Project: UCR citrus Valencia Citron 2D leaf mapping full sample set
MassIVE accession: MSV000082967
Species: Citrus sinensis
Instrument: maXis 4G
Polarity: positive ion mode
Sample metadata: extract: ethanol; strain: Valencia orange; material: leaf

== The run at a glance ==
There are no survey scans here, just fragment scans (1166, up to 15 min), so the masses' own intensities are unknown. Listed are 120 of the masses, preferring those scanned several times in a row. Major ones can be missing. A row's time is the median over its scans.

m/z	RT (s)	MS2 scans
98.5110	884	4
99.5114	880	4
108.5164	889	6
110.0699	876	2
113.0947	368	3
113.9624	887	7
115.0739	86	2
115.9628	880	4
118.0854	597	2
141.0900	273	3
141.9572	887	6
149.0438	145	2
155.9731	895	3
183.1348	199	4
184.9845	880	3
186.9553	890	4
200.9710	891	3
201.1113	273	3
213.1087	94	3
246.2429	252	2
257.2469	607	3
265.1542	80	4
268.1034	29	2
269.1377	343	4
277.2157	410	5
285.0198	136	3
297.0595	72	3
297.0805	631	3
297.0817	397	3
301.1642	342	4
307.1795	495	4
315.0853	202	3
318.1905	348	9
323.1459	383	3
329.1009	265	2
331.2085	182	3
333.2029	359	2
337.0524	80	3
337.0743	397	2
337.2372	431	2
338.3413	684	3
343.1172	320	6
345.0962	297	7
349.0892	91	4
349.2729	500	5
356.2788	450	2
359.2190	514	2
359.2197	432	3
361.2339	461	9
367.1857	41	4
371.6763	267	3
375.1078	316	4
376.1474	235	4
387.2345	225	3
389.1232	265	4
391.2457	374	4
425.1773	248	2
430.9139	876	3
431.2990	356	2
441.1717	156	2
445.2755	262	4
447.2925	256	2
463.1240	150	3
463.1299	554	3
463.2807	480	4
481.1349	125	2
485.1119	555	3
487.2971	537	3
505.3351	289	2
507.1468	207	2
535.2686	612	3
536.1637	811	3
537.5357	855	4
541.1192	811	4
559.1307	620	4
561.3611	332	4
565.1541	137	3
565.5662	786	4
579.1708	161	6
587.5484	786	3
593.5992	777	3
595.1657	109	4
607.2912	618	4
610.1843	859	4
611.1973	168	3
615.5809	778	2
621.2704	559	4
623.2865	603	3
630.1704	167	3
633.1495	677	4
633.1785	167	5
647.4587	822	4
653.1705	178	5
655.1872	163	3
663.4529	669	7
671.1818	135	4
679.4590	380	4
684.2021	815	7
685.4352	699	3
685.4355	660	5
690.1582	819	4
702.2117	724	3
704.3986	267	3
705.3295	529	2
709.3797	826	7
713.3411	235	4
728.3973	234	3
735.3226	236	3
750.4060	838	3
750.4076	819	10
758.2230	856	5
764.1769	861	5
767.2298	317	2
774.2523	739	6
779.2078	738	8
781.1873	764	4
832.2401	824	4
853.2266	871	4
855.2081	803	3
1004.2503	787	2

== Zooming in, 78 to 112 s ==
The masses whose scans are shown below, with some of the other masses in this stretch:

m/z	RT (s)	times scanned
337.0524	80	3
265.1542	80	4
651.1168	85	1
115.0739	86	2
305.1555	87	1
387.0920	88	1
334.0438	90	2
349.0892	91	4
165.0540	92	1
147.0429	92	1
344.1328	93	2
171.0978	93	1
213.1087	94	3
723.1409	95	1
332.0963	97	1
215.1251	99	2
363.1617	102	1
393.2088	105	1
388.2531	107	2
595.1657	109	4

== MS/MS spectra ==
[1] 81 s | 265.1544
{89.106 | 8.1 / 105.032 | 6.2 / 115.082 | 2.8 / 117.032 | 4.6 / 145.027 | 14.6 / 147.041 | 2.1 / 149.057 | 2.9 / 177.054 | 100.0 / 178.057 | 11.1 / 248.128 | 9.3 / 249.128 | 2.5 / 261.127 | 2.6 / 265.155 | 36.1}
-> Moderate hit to Feruloylputrescine, COc1cc(C=CC(=O)NCCCCN)ccc1O; C14H20N2O3 as [M+H]+. The formula is firmer than the structure. Belongs to Phenylpropanoids and polyketides / Cinnamic acids and derivatives.
Annotated peaks:
- 89.106 C4H13N2+
- 105.032 C7H5O+
- 117.032 C8H5O+
- 145.027 C9H5O2+
- 177.054 C10H9O3+
- 248.128 C14H18NO3+
- 265.155 C14H21N2O3+ precursor

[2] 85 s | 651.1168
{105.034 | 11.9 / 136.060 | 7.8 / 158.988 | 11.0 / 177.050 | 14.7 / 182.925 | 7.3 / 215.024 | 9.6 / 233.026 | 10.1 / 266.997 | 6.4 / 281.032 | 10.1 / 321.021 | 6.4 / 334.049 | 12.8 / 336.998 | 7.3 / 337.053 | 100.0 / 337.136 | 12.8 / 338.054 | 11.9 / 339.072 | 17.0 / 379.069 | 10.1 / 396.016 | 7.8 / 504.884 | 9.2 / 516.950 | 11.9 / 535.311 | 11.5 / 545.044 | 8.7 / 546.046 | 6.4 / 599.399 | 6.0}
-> Best ion formula, uncertain: C26H28NaO18+. Confidence 0.65.
Annotated peaks:
- 105.034 C7H5O+
- 158.988 C3H4NaO6+
- 233.026 C6H10NaO8+
- 339.072 C15H15O9+
- 379.069 C10H19O15+
- 545.044 C20H17O18+

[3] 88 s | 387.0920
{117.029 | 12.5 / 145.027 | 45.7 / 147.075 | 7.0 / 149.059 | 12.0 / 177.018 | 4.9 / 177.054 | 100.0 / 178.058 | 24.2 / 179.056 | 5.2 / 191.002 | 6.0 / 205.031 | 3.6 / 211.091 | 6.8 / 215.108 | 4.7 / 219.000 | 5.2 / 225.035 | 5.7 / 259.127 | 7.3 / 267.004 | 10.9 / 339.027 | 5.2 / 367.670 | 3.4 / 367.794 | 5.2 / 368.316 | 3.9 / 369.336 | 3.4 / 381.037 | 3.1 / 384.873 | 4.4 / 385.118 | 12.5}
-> Likely O-Feruloylgalactaric acid, COc1cc(C=CC(=O)OC(C(=O)O)C(O)C(O)C(O)C(=O)O)ccc1O (C16H18O11, [M+H]+). Confidence 0.77. Class: Organooxygen compounds. This ion alone may not settle the call.
Annotated peaks:
- 145.027 C9H5O2+
- 149.059 C9H9O2+ (piece *C=Cc1ccc(O)c(OC)c1)
- 177.018 C9H5O4+
- 177.054 C10H9O3+ feruloyl acylium

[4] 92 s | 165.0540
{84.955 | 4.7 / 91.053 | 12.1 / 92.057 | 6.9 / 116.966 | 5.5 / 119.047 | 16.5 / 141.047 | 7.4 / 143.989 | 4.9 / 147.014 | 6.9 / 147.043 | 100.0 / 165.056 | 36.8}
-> Ion formula C9H9O3+; adduct and structure open. Confidence 0.98. Class: Cinnamic acids and derivatives. This scan alone may not settle the call.
Annotated peaks:
- 91.053 C7H7+
- 147.043 C9H7O2+
- 165.056 C9H9O3+ precursor

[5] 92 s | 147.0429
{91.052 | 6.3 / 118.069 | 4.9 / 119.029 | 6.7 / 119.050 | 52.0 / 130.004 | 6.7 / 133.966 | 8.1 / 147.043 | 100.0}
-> Best ion formula, uncertain: C9H7O2+. This scan alone may not settle the call. Confidence 0.89.
Annotated peaks:
- 119.050 C8H7O+
- 147.043 C9H7O2+ precursor

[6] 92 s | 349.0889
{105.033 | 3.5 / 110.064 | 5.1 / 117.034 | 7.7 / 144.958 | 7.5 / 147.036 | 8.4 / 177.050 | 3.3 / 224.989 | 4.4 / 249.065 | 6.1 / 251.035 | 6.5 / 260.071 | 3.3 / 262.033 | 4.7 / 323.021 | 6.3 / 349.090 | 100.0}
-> Best ion formula, uncertain: C15H18NaO8+. This scan alone may not settle the call.

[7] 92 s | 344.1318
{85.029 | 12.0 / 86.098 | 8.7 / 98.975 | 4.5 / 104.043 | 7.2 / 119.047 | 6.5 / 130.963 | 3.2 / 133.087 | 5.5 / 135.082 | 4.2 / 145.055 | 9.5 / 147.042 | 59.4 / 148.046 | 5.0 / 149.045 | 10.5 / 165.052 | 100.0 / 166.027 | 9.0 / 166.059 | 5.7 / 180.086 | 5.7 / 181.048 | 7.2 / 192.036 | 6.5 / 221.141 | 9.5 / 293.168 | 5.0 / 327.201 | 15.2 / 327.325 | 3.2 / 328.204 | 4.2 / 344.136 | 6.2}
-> Ion formula C15H22NO8+; adduct and structure open. This scan alone may not settle the call. Some main peaks are unassigned, so the spectrum may be mixed.

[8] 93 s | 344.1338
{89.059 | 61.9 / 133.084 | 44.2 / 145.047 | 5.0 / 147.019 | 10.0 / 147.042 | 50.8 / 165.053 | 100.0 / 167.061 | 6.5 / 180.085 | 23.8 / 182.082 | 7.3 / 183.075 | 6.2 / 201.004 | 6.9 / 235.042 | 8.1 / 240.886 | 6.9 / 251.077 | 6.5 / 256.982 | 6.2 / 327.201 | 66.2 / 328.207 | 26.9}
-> Ion formula C15H22NO8+; adduct and structure open. Confidence 1.00.
Annotated peaks:
- 89.059 C4H9O2+
- 133.084 C6H13O3+
- 147.042 C9H7O2+
- 165.053 C9H9O3+
- 180.085 C6H14NO5+
- 182.082 C9H12NO3+
- 251.077 C9H15O8+

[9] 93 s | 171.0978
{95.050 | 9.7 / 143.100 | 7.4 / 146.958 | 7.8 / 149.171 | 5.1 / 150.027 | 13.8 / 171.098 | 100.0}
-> Best ion formula, uncertain: C7H16NaO3+. This ion alone may not settle the call.

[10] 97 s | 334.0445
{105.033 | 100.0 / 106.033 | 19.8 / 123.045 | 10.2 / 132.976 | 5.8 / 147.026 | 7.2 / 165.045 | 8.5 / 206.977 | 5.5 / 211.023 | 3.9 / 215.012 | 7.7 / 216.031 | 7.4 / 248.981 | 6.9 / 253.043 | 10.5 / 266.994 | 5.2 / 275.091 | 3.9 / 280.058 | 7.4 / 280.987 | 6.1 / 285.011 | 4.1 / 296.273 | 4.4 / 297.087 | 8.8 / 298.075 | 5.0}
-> C15H10F2N3O2S+ fits the precursor's mass; [M+H]+ of C15H9F2N3O2S. Structure not assigned.
Annotated peaks:
- 105.033 C7H5O+
- 132.976 C4H2FO2S+

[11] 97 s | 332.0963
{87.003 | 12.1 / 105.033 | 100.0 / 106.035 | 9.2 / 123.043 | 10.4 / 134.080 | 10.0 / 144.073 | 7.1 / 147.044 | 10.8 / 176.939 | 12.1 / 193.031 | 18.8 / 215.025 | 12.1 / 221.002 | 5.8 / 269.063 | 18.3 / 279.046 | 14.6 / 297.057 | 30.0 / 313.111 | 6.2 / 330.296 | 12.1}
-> Tentatively 2-benzoyloxy-3,4,5-trihydroxyhexanedioic acid, O=C(OC(C(=O)O)C(O)C(O)C(O)C(=O)O)c1ccccc1 (C13H14O9, [M+NH4]+). This scan alone may not settle the call. Confidence 0.51.
Annotated peaks:
- 105.033 C7H5O+
- 123.043 C7H7O2+
- 147.044 C9H7O2+
- 269.063 C12H13O7+
Ranked candidates for C13H14O9 [M+NH4]+:
- 2-benzoyloxy-3,4,5-trihydroxyhexanedioic acid, O=C(OC(C(=O)O)C(O)C(O)C(O)C(=O)O)c1ccccc1 (0.51)
- something else (0.49)

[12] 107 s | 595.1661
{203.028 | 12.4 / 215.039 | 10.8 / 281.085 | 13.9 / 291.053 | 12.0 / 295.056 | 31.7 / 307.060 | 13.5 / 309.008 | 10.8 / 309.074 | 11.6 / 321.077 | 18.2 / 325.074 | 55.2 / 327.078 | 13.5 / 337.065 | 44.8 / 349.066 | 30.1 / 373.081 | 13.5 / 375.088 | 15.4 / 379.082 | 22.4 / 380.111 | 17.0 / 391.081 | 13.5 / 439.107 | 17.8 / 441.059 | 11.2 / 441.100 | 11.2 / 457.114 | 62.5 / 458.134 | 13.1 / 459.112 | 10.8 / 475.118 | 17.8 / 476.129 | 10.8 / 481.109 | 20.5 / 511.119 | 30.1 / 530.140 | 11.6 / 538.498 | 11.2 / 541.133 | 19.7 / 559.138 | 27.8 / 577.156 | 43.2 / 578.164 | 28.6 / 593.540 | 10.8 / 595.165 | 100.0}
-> Ion formula C27H31O15+; adduct and structure open. Confidence 1.00.
Annotated peaks:
- 215.039 C5H11O9+
- 281.085 C10H17O9+
- 291.053 C7H15O12+
- 307.060 C18H11O5+
- 309.008 C9H9O12+
- 309.074 C18H13O5+
- 321.077 C19H13O5+
- 325.074 C11H17O11+
- 439.107 C16H23O14+
- 441.100 C19H21O12+
- 459.112 C19H23O13+
- 481.109 C25H21O10+
- 511.119 C26H23O11+
- 541.133 C27H25O12+
- 559.138 C27H27O13+
- 577.156 C27H29O14+
- 595.165 C27H31O15+ precursor

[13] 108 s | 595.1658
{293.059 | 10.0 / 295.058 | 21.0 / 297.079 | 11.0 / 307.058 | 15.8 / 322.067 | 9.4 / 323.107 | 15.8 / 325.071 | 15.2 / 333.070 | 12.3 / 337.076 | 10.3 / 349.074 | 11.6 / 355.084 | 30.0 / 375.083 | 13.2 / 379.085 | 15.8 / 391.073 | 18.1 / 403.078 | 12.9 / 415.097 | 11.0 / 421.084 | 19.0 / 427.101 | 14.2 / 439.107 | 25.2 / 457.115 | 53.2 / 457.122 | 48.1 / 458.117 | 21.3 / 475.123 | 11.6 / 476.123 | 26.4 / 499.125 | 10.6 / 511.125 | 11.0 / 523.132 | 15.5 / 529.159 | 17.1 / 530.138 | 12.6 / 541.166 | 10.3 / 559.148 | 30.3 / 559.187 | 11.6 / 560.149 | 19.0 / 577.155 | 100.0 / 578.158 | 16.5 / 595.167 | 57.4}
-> Ion formula C27H31O15+; adduct and structure open. Confidence 1.00.
Annotated peaks:
- 295.058 C17H11O5+
- 297.079 C10H17O10+
- 307.058 C18H11O5+
- 323.107 C23H15O2+
- 325.071 C18H13O6+
- 337.076 C12H17O11+
- 349.074 C13H17O11+
- 355.084 C12H19O12+
- 379.085 C14H19O12+
- 391.073 C11H19O15+
- 427.101 C22H19O9+
- 439.107 C16H23O14+
- 475.123 C23H23O11+
- 499.125 C25H23O11+
- 511.125 C26H23O11+
- 577.155 C27H29O14+
- 595.167 C27H31O15+ precursor

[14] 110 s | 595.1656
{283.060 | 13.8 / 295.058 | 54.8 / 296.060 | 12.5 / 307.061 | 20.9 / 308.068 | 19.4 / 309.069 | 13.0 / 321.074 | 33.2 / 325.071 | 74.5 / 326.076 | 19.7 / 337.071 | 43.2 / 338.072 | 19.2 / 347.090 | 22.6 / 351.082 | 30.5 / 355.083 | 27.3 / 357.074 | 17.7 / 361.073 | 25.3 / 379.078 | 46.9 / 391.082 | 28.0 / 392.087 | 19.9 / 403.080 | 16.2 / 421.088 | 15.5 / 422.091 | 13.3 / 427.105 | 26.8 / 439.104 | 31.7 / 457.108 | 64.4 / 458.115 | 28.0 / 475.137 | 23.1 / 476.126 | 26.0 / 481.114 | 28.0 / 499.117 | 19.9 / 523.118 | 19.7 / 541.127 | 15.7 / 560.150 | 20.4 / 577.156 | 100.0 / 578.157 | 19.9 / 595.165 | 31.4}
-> [M+H]+ of C27H30O15. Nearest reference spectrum Vicenin 2, O=c1cc(-c2ccc(O)cc2)oc2c(C3OC(CO)C(O)C(O)C3O)c(O)c(C3OC(CO)C(O)C(O)C3O)c(O)c12; the fit is partial, so an isomer is as likely. Compound class: Phenylpropanoids and polyketides > Flavonoids.
Annotated peaks:
- 295.058 C17H11O5+
- 307.061 C18H11O5+
- 321.074 C19H13O5+
- 325.071 C18H13O6+
- 337.071 C19H13O6+
- 355.083 C19H15O7+
- 361.073 C14H17O11+
- 439.104 C16H23O14+
- 457.108 C23H21O10+
- 523.118 C27H23O11+
- 577.156 C27H29O14+
- 595.165 C27H31O15+ precursor

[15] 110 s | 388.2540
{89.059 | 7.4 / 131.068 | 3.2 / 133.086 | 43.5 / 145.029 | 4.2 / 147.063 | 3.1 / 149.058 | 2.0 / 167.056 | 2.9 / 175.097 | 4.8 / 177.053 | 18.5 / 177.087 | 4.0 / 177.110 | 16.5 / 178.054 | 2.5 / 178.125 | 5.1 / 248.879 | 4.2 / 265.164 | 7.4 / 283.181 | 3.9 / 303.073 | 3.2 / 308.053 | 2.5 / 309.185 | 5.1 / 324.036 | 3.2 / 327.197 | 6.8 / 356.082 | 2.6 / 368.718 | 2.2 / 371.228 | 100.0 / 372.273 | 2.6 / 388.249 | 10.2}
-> Likely Octaethylene glycol, OCCOCCOCCOCCOCCOCCOCCOCCO (C16H34O9, [M+NH4]+). Confidence 0.86. Class: Organooxygen compounds.
Annotated peaks:
- 89.059 C4H9O2+ (piece *CCOCCO)
- 133.086 C6H13O3+ (piece *CCOCCOCCO)
- 145.029 C9H5O2+
- 175.097 C8H15O4+
- 177.053 C10H9O3+
- 177.110 C8H17O4+ (piece *CCOCCOCCOCCO)
- 371.228 C16H35O9+
- 388.249 C16H38NO9+ precursor
Ranked candidates for C16H34O9 [M+NH4]+:
- Octaethylene glycol, OCCOCCOCCOCCOCCOCCOCCOCCO (0.86)
- something else (0.14)

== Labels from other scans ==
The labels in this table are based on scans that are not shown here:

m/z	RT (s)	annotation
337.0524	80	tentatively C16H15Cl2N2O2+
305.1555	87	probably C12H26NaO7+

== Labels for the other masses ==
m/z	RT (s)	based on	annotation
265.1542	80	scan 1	tentatively Feruloylputrescine or an isomer, C14H20N2O3 [M+H]+
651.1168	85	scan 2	tentatively C26H28NaO18+
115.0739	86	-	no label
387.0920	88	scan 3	likely O-Feruloylgalactaric acid, C16H18O11 [M+H]+
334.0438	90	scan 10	probably C15H9F2N3O2S [M+H]+
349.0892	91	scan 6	tentatively C15H18NaO8+
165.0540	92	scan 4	probably C9H9O3+
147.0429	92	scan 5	tentatively C9H7O2+
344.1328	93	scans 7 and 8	probably C15H22NO8+ (the spectrum may be mixed)
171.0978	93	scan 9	tentatively C7H16NaO3+
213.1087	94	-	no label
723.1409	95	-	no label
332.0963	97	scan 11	tentatively 2-benzoyloxy-3,4,5-trihydroxyhexanedioic acid, C13H14O9 [M+NH4]+
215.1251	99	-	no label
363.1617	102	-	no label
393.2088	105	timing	probably [M+Na]+ of the molecule that gives 388.2531 (likely Octaethylene glycol), usually a lab contaminant
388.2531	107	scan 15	likely Octaethylene glycol, C16H34O9 [M+NH4]+, usually a lab contaminant
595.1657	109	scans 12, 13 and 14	tentatively Vicenin 2 or an isomer, C27H30O15 [M+H]+

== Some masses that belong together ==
- At 107 s, 2 masses probably come from one molecule, likely Octaethylene glycol (C16H34O9), usually a lab contaminant: 388.2531 [M+NH4]+ and 393.2088 [M+Na]+.